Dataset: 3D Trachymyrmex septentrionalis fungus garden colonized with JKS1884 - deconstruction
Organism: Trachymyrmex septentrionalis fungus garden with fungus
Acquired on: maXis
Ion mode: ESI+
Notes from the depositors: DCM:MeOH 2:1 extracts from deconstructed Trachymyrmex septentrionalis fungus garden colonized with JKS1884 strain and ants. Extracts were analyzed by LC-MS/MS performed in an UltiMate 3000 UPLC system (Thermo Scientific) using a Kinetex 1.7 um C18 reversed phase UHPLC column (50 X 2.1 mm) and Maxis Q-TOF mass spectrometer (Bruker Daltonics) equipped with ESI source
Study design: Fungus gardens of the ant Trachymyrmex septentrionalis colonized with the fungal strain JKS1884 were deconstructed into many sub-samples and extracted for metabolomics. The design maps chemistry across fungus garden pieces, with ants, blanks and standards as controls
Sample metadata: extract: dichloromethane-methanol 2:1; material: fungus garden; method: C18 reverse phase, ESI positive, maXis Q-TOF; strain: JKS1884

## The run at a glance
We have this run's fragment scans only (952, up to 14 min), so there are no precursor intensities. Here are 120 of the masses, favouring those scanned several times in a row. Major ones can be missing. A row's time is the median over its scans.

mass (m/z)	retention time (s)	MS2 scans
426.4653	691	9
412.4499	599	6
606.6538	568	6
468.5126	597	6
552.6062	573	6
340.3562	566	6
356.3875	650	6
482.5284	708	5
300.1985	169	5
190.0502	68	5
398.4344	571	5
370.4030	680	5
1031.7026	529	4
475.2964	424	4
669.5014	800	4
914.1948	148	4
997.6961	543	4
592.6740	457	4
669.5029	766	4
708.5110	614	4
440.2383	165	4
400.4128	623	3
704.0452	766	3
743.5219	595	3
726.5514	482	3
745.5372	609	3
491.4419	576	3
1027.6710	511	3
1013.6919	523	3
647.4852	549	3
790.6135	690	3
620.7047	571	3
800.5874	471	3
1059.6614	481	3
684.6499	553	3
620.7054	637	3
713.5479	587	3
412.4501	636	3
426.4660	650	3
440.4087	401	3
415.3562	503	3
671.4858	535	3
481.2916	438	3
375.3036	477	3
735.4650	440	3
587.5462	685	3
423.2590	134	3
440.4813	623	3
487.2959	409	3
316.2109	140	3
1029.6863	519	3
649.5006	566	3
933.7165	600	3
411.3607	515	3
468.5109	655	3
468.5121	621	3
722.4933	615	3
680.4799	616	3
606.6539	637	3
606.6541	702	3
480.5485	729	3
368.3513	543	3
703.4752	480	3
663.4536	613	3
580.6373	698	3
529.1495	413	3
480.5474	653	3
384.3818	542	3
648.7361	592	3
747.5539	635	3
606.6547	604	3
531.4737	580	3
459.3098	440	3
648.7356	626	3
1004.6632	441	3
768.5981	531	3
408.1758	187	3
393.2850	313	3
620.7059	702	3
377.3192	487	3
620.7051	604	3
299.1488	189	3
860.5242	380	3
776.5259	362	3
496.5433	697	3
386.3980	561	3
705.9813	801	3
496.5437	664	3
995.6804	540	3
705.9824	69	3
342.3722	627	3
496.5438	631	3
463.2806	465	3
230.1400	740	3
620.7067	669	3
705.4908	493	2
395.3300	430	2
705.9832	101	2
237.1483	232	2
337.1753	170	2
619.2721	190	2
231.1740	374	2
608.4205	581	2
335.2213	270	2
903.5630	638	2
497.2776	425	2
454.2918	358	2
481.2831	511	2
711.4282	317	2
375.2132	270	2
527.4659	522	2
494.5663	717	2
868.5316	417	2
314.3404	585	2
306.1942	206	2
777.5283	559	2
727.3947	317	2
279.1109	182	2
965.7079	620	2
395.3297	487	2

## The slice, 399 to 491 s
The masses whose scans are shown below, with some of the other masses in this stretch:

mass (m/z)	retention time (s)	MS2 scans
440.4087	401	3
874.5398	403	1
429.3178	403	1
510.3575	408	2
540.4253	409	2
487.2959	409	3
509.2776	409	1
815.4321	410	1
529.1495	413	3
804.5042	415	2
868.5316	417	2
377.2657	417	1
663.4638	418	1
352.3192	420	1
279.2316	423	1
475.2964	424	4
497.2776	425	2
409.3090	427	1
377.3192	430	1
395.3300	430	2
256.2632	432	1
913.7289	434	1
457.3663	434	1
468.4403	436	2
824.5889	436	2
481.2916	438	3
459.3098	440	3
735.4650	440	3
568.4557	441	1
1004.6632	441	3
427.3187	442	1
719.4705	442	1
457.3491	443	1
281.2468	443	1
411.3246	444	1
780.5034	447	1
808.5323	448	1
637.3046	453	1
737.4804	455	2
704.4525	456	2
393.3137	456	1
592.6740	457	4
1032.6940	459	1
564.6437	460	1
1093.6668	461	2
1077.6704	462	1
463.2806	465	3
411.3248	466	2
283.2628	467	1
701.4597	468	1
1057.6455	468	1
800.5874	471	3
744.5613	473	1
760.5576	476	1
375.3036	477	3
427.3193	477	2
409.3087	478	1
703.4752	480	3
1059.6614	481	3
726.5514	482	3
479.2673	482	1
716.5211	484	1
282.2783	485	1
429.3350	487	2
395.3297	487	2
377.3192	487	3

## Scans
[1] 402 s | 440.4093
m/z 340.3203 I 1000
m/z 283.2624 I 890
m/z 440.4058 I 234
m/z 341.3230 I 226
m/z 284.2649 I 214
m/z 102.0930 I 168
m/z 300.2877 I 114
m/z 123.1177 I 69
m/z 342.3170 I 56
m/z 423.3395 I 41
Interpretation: Ion C27H54NO3+, likely [M+H]+ of C27H53NO3; structure open. This scan alone may not settle the call.
Chance of each structure for C27H53NO3 [M+H]+:
  18% CCCCCCCCCCCCCCCC(=O)OCCN1C(C)(C)CC(O)CC1(C)C (in silico)
  82% other
Annotated peaks:
  440.4058 = precursor
  342.3170 = C24H40N+
  340.3203 = C21H42NO2+
  283.2624 = C18H35O2+
  123.1177 = C9H15+

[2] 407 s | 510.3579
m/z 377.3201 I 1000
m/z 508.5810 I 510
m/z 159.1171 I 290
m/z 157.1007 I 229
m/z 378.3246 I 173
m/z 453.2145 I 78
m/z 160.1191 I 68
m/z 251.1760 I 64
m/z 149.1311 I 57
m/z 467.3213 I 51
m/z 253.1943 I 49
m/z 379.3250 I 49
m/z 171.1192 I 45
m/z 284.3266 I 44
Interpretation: Ion formula probably C32H48NO4+. This scan alone may not settle the call.
Annotated peaks:
  377.3201 = C28H41+
  253.1943 = C19H25+
  159.1171 = C12H15+
  157.1007 = C12H13+

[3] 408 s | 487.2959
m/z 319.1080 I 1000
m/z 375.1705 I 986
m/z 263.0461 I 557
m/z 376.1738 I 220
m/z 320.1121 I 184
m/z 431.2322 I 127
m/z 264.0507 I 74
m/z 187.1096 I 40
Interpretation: Ion C29H44O4P+, likely [M+H]+ of C29H43O4P; structure open. This scan alone may not settle the call.
Chance of each structure for C29H43O4P [M+H]+:
  17% CC(C)(C)c1cc2c(c(C(C)(C)C)c1)OP(=O)(O)Oc1c(cc(C(C)(C)C)cc1C(C)(C)C)C2
  83% other
Annotated peaks:
  375.1705 = C21H28O4P+
  263.0461 = C13H12O4P+

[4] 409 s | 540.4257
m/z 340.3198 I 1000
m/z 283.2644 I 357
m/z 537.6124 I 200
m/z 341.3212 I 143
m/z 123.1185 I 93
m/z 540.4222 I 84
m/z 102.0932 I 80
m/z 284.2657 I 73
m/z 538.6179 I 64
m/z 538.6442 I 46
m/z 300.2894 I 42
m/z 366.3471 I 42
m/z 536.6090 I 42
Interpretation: Ion formula probably C31H58NO6+. This scan alone may not settle the call.
Annotated peaks:
  540.4222 = precursor
  340.3198 = C21H42NO2+
  300.2894 = C18H38NO2+
  283.2644 = C18H35O2+

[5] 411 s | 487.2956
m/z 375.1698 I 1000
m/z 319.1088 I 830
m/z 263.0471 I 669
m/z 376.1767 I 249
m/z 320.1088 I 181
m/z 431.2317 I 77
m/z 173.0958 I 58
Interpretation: Ion C29H44O4P+, likely [M+H]+ of C29H43O4P; structure open. This scan alone may not settle the call.
Chance of each structure for C29H43O4P [M+H]+:
  17% CC(C)(C)c1cc2c(c(C(C)(C)C)c1)OP(=O)(O)Oc1c(cc(C(C)(C)C)cc1C(C)(C)C)C2
  83% other
Annotated peaks:
  319.1088 = C17H20O4P+
  263.0471 = C13H12O4P+
  173.0958 = C12H13O+

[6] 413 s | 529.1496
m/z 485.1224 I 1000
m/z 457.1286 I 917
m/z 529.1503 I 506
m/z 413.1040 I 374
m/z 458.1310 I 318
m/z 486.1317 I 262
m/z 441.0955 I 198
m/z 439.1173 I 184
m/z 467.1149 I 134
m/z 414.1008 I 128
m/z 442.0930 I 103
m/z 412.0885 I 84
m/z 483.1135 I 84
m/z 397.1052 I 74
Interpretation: Ion C30H25O9+, likely [M+H]+ of C30H24O9; structure open. This scan alone may not settle the call.
Chance of each structure:
  19% Chrysoaphin-sl-1, CC1OC(C)C2OC3=CC(=O)c4c(O)c5c6c7c8c9c(c(O)c1c2c9c3c47)C(=O)CC8(O)OC6C(C)OC5C as [M+H]+
  9% xanthoaphin, CC1OC(C)C2OC3(O)CC(=O)c4c(O)c5c6c7c8c9c(c(O)c1c2c9c3c47)C(=O)CC8(O)OC6C(C)OC5C as [M+H-H2O]+
  72% other
Annotated peaks:
  529.1503 = precursor
  486.1317 = C28H22O8+•
  485.1224 = C28H21O8+ loss of C2H4O
  467.1149 = C28H19O7+ loss of C2H6O2
  457.1286 = C27H21O7+ loss of C3H4O2
  441.0955 = C26H17O7+ loss of C4H8O2
  439.1173 = C27H19O6+ loss of C3H6O3
  413.1040 = C25H17O6+

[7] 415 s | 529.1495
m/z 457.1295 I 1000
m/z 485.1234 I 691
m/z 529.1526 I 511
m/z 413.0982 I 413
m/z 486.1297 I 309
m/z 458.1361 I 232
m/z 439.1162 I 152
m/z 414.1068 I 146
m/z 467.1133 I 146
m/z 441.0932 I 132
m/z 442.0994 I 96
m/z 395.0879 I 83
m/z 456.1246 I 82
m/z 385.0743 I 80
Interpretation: Ion C30H25O9+, likely [M+H]+ of C30H24O9; structure open. This scan alone may not settle the call.
Chance of each structure:
  19% Chrysoaphin-sl-1, CC1OC(C)C2OC3=CC(=O)c4c(O)c5c6c7c8c9c(c(O)c1c2c9c3c47)C(=O)CC8(O)OC6C(C)OC5C as [M+H]+
  9% xanthoaphin, CC1OC(C)C2OC3(O)CC(=O)c4c(O)c5c6c7c8c9c(c(O)c1c2c9c3c47)C(=O)CC8(O)OC6C(C)OC5C as [M+H-H2O]+
  72% other
Annotated peaks:
  529.1526 = precursor
  485.1234 = C28H21O8+ loss of C2H4O
  467.1133 = C28H19O7+ loss of C2H6O2
  458.1361 = C27H22O7+•
  457.1295 = C27H21O7+ loss of C3H4O2
  439.1162 = C27H19O6+ loss of C3H6O3

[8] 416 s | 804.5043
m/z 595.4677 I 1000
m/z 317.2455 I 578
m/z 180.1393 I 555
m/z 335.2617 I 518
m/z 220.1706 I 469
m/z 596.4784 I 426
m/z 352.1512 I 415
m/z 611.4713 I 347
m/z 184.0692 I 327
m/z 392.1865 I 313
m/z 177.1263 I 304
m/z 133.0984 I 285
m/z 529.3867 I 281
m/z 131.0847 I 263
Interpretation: No formula scored well. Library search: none.

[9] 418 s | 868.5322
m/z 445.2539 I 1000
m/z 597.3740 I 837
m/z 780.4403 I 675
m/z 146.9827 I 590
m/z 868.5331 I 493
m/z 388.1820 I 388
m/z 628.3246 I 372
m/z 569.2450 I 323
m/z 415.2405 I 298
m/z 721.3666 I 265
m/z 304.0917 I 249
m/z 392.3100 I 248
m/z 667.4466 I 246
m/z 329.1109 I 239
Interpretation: Ion formula probably C44H80NNaO12P+. This ion alone may not settle the call.
Annotated peaks:
  868.5331 = precursor
  780.4403 = C39H68NNaO11P+ loss of C5H12O
  445.2539 = C33H33O+
  304.0917 = C10H20NNaO6P+
  146.9827 = C2H5NaO4P+

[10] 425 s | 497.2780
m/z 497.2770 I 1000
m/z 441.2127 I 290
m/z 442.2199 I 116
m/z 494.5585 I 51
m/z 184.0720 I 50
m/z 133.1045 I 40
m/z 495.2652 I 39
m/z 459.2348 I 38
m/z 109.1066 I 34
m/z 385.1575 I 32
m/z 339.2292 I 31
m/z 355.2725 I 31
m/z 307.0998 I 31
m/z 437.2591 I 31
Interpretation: The ion is C28H43NaO4P+. This ion alone may not settle the call.

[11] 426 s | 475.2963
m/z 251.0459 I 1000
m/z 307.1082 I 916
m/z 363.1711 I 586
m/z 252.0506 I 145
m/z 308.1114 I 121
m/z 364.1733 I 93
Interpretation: Ion C28H44O4P+, likely [M+H]+ of C28H43O4P; structure open. Likely class: Organic phosphoric acids and derivatives.
Annotated peaks:
  363.1711 = C20H28O4P+
  307.1082 = C16H20O4P+
  251.0459 = C12H12O4P+

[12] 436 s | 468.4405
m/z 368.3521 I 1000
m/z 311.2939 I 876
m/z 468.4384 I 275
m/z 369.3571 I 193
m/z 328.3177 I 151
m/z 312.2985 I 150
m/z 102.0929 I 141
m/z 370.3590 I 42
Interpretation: Ion formula probably C29H58NO3+. This spectrum alone may not be enough to confirm it.
Annotated peaks:
  468.4384 = precursor
  368.3521 = C23H46NO2+
  311.2939 = C20H39O2+

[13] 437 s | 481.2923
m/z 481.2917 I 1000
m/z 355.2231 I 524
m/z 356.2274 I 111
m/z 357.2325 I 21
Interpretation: Ion C28H42NaO5+, likely [M+Na]+ of C28H42O5; structure open.
Annotated peaks:
  481.2917 = precursor
  355.2231 = C21H32NaO3+

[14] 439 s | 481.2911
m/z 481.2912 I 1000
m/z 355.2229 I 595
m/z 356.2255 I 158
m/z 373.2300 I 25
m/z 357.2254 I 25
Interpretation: Ion formula probably C28H42NaO5+. This scan alone may not settle the call.

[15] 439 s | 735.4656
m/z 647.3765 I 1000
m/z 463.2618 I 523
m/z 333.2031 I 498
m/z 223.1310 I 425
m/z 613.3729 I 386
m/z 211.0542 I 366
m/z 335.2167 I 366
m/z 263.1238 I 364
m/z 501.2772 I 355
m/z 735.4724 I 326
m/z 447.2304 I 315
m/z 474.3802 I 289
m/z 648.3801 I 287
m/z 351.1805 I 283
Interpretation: Ion formula probably C39H68NaO11+.
Annotated peaks:
  735.4724 = precursor
  647.3765 = C34H56NaO10+ loss of C5H12O
  351.1805 = C19H27O6+
  333.2031 = C18H30NaO4+
  223.1310 = C11H20NaO3+

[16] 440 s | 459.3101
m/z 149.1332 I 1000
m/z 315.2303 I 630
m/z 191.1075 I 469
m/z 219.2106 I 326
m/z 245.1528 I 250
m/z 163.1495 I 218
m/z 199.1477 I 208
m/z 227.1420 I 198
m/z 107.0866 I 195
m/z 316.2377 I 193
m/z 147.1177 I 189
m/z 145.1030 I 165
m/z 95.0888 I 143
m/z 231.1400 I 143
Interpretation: Elutes with scan 13, and the two masses fit one molecule, C28H42O5, as [M+Na]+ there and [M+H]+ here. The ion is then C28H43O5+.
Chance of each structure for C28H42O5 [M+H]+:
  19% Chaxine B, CC(C)C(C)C=CC(C)C1CCC2C(=CC(=O)OC3(C)CCC(O)CC3=O)C(=O)CCC21C
  81% other
Annotated peaks:
  245.1528 = C16H21O2+
  219.2106 = C16H27+
  199.1477 = C15H19+
  191.1075 = C12H15O2+
  149.1332 = C11H17+
  147.1177 = C11H15+
  107.0866 = C8H11+

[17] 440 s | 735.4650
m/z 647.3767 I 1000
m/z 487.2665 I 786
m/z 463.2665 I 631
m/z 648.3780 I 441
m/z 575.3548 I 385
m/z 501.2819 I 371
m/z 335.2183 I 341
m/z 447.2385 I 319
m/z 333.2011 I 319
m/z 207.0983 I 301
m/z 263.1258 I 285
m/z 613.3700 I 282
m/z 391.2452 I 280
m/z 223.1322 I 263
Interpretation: Ion formula probably C39H68NaO11+.
Annotated peaks:
  647.3767 = C34H56NaO10+ loss of C5H12O
  575.3548 = C31H52NaO8+
  501.2819 = C27H42NaO7+
  487.2665 = C26H40NaO7+
  463.2665 = C24H40NaO7+
  447.2385 = C23H36NaO7+
  391.2452 = C21H36NaO5+
  335.2183 = C18H32NaO4+
  263.1258 = C13H20NaO4+
  223.1322 = C13H19O3+

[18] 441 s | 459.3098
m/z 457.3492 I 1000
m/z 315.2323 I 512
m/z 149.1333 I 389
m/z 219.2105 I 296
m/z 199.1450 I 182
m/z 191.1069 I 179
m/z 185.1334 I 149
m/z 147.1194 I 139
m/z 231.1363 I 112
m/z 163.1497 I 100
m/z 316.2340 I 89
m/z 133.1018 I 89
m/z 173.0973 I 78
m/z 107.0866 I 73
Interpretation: Appears at about the same time as scan 13, and the two masses fit one molecule, C28H42O5, as [M+Na]+ there and [M+H]+ here. That would make the ion C28H43O5+.
Chance of each structure for C28H42O5 [M+H]+:
  15% Chaxine B, CC(C)C(C)C=CC(C)C1CCC2C(=CC(=O)OC3(C)CCC(O)CC3=O)C(=O)CCC21C
  85% other
Annotated peaks:
  315.2323 = C21H31O2+
  219.2105 = C16H27+
  191.1069 = C12H15O2+
  185.1334 = C14H17+
  173.0973 = C12H13O+
  149.1333 = C11H17+
  133.1018 = C10H13+
  107.0866 = C8H11+

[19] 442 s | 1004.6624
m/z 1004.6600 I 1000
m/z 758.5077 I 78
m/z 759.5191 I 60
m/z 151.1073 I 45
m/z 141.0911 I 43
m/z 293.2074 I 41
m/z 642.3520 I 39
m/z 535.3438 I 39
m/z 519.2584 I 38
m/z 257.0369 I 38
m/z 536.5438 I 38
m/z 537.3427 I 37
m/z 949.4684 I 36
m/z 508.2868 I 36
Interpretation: Ion formula probably C52H90N7O12+.
Annotated peaks:
  1004.6600 = precursor
  759.5191 = C43H71N2O9+
  257.0369 = C4H9N4O9+
  151.1073 = C5H15N2O3+
  141.0911 = C8H13O2+

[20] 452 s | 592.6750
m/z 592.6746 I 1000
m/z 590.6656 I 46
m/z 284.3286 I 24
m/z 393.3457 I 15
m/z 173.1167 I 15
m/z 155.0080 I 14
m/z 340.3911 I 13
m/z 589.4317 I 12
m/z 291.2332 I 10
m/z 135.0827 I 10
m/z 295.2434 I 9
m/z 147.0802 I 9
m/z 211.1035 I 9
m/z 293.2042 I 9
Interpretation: The ion is C41H86N+. This scan alone may not settle the call.

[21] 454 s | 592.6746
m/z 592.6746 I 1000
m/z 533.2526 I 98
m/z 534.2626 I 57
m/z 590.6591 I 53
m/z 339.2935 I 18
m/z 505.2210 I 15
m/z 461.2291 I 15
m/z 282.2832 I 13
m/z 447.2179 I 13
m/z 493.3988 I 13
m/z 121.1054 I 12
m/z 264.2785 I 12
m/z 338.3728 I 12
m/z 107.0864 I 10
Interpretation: The ion is C41H86N+. This scan alone may not settle the call.

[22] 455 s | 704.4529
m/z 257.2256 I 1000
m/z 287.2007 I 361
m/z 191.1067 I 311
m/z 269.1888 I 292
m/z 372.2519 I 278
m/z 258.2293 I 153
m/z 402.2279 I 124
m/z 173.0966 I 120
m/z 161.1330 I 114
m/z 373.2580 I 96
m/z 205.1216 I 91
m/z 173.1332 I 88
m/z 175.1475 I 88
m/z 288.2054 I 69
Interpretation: Fragments with one fitting formula: 173.1332 C13H17+, 161.1330 C12H17+. No formula scored well. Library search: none.

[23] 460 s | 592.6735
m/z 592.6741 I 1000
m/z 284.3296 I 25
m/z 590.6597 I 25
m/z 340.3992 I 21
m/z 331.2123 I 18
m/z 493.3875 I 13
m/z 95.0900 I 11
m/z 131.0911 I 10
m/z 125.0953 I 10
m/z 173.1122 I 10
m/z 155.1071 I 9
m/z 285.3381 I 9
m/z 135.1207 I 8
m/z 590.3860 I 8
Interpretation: Ion formula probably C41H86N+. This scan alone may not settle the call.

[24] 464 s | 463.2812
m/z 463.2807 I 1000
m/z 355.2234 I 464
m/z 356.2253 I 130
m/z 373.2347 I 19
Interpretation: Ion C28H40NaO4+, likely [M+Na]+ of C28H40O4; structure open.
Chance of each structure for C28H40O4 [M+Na]+:
  48% Jiangxienone, CC(C)C(C)C=CC(C)C1CCC2C(=CC(=O)OC3(C)CCC=CC3=O)C(=O)CCC21C
  52% other
Annotated peaks:
  463.2807 = precursor
  373.2347 = C21H34NaO4+ loss of C7H6
  355.2234 = C21H32NaO3+

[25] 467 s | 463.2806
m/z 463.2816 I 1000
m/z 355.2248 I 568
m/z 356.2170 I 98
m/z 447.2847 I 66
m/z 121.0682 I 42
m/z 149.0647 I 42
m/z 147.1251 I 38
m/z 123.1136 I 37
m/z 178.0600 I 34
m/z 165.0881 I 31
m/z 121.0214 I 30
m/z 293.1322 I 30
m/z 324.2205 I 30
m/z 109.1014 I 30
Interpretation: Ion formula probably C28H40NaO4+. This scan alone may not settle the call.
Chance of each structure for C28H40O4 [M+Na]+:
  22% Jiangxienone, CC(C)C(C)C=CC(C)C1CCC2C(=CC(=O)OC3(C)CCC=CC3=O)C(=O)CCC21C
  78% other
Annotated peaks:
  463.2816 = precursor
  355.2248 = C21H32NaO3+
  165.0881 = C8H14NaO2+
  109.1014 = C8H13+

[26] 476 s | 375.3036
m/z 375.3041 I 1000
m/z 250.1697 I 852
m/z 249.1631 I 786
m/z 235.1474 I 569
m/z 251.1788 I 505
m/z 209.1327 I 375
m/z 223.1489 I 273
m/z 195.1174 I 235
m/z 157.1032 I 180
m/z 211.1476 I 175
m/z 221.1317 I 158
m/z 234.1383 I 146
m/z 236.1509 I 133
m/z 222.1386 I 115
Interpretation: Ion formula probably C28H39+. This scan alone may not settle the call.
Annotated peaks:
  375.3041 = precursor
  251.1788 = C19H23+
  249.1631 = C19H21+
  235.1474 = C18H19+
  223.1489 = C17H19+
  221.1317 = C17H17+
  211.1476 = C16H19+
  209.1327 = C16H17+
  195.1174 = C15H15+

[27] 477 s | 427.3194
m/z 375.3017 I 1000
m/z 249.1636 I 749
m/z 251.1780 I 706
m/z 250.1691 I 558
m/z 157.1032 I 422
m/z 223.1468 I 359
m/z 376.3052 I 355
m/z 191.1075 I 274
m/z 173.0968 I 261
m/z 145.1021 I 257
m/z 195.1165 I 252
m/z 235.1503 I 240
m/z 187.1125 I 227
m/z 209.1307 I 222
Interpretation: The ion is C28H43O3+. This scan alone may not settle the call.

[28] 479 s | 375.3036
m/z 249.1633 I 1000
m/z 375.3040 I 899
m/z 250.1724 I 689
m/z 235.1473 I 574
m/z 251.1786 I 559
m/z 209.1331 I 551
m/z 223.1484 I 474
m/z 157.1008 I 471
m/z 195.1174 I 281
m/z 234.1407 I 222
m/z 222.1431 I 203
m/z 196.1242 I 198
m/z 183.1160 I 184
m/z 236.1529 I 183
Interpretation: Ion formula probably C28H39+. This scan alone may not settle the call.
Annotated peaks:
  375.3040 = precursor
  251.1786 = C19H23+
  250.1724 = C19H22+•
  249.1633 = C19H21+
  235.1473 = C18H19+
  234.1407 = C18H18+•
  223.1484 = C17H19+
  209.1331 = C16H17+
  196.1242 = C15H16+•
  195.1174 = C15H15+
  157.1008 = C12H13+

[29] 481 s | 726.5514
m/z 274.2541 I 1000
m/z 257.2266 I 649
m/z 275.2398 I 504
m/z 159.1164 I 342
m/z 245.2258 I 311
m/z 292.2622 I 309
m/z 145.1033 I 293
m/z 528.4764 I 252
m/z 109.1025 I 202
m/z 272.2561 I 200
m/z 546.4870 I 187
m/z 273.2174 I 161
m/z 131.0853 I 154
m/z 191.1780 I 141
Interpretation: Ion C41H76NO9+, likely [M+H]+ of C41H75NO9; structure open. Likely class: Sphingolipids.
Annotated peaks:
  546.4870 = C35H64NO3+
  528.4764 = C35H62NO2+
  274.2541 = C19H32N+
  257.2266 = C19H29+
  245.2258 = C18H29+
  159.1164 = C12H15+
  131.0853 = C10H11+

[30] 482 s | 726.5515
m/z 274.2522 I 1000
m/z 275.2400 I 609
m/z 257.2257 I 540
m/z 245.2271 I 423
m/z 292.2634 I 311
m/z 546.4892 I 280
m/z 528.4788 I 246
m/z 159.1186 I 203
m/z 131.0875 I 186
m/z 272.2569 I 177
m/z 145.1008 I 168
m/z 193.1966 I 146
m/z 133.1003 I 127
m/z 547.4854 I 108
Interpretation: Ion C41H76NO9+, likely [M+H]+ of C41H75NO9; structure open.
Annotated peaks:
  547.4854 = C39H63O+
  546.4892 = C35H64NO3+
  528.4788 = C35H62NO2+
  292.2634 = C19H34NO+
  274.2522 = C19H32N+
  257.2257 = C19H29+
  245.2271 = C18H29+
  145.1008 = C11H13+

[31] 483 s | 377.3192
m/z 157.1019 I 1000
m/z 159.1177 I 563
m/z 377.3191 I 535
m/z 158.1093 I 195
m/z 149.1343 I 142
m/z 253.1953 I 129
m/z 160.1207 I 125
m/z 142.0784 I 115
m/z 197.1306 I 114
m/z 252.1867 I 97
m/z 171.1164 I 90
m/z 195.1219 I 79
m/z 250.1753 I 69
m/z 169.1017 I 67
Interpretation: Ion formula probably C28H41+.
Annotated peaks:
  377.3191 = precursor
  253.1953 = C19H25+
  171.1164 = C13H15+
  169.1017 = C13H13+
  159.1177 = C12H15+
  158.1093 = C12H14+•
  157.1019 = C12H13+
  142.0784 = C11H10+•

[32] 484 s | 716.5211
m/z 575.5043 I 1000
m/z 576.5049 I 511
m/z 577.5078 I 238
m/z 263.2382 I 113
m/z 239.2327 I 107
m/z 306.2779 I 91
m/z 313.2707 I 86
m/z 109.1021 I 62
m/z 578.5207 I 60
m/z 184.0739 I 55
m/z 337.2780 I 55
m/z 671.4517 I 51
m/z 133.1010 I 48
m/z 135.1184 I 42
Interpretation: The ion is C39H75NO8P+. Likely class: Glycerophospholipids.
Annotated peaks:
  575.5043 = C37H67O4+
  263.2382 = C18H31O+
  184.0739 = C5H15NO4P+
  133.1010 = C10H13+
  109.1021 = C8H13+

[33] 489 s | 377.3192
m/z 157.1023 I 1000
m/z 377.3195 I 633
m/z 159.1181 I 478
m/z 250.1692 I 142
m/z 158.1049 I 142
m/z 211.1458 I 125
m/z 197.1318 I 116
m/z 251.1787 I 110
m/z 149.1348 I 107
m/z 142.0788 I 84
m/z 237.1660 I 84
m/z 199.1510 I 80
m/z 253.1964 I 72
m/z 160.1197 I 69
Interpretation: Ion formula probably C28H41+. This scan alone may not settle the call.
Annotated peaks:
  377.3195 = precursor
  253.1964 = C19H25+
  251.1787 = C19H23+
  197.1318 = C15H17+
  157.1023 = C12H13+

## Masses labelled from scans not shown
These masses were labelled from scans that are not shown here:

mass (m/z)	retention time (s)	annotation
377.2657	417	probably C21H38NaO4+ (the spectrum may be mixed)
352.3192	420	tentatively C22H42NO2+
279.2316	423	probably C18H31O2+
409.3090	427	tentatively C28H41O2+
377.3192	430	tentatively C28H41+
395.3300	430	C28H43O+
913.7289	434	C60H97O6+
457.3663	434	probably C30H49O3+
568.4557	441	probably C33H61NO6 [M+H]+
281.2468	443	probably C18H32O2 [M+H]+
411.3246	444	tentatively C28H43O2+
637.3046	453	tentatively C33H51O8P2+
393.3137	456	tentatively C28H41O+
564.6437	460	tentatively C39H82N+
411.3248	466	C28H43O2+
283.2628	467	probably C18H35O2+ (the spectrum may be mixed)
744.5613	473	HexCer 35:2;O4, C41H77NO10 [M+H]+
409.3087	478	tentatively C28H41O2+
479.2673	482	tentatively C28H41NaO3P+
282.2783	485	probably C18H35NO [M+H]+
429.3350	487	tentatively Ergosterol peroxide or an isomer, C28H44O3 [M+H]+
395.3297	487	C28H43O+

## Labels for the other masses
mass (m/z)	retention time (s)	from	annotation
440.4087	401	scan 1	probably C27H53NO3 [M+H]+
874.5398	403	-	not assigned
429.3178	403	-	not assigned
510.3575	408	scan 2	tentatively C32H48NO4+
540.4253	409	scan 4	tentatively C31H58NO6+
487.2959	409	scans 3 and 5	probably C29H43O4P [M+H]+
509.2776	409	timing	probably [M+Na]+ of the molecule that gives 487.2959 (C29H43O4P)
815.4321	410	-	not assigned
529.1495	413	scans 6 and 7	probably C30H24O9 [M+H]+
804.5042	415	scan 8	not assigned
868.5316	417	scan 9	tentatively C44H80NNaO12P+
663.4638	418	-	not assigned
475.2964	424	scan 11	probably C28H43O4P [M+H]+
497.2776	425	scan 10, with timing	probably [M+Na]+ of the molecule that gives 475.2964 (C28H43O4P)
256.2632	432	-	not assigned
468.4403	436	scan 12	tentatively C29H58NO3+
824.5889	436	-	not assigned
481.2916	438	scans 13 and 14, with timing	probably [M+Na]+ of the molecule that gives 459.3098 (C28H42O5)
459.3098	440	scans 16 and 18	probably C28H42O5 [M+H]+
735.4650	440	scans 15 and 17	tentatively C39H68NaO11+
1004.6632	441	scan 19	tentatively C52H90N7O12+
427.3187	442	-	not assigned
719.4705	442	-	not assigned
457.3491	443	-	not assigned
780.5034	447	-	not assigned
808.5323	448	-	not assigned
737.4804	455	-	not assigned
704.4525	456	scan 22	not assigned
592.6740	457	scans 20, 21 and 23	probably C41H86N+
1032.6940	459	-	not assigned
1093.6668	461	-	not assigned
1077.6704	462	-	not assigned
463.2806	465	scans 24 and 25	probably C28H40O4 [M+Na]+
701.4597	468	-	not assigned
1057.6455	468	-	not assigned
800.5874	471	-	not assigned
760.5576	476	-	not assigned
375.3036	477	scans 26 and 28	tentatively C28H39+
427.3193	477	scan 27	probably C28H43O3+
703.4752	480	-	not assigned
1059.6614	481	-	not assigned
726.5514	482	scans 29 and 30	probably C41H75NO9 [M+H]+
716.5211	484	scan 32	C39H75NO8P+
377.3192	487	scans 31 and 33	tentatively C28H41+

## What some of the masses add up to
- At 409 s, 2 masses probably come from one molecule, C29H43O4P: 487.2959 [M+H]+ and 509.2776 [M+Na]+.
- At 424 s, 2 masses probably come from one molecule, C28H43O4P: 475.2964 [M+H]+ and 497.2776 [M+Na]+.
- At 440 s, 2 masses probably come from one molecule, C28H42O5: 459.3098 [M+H]+ and 481.2916 [M+Na]+.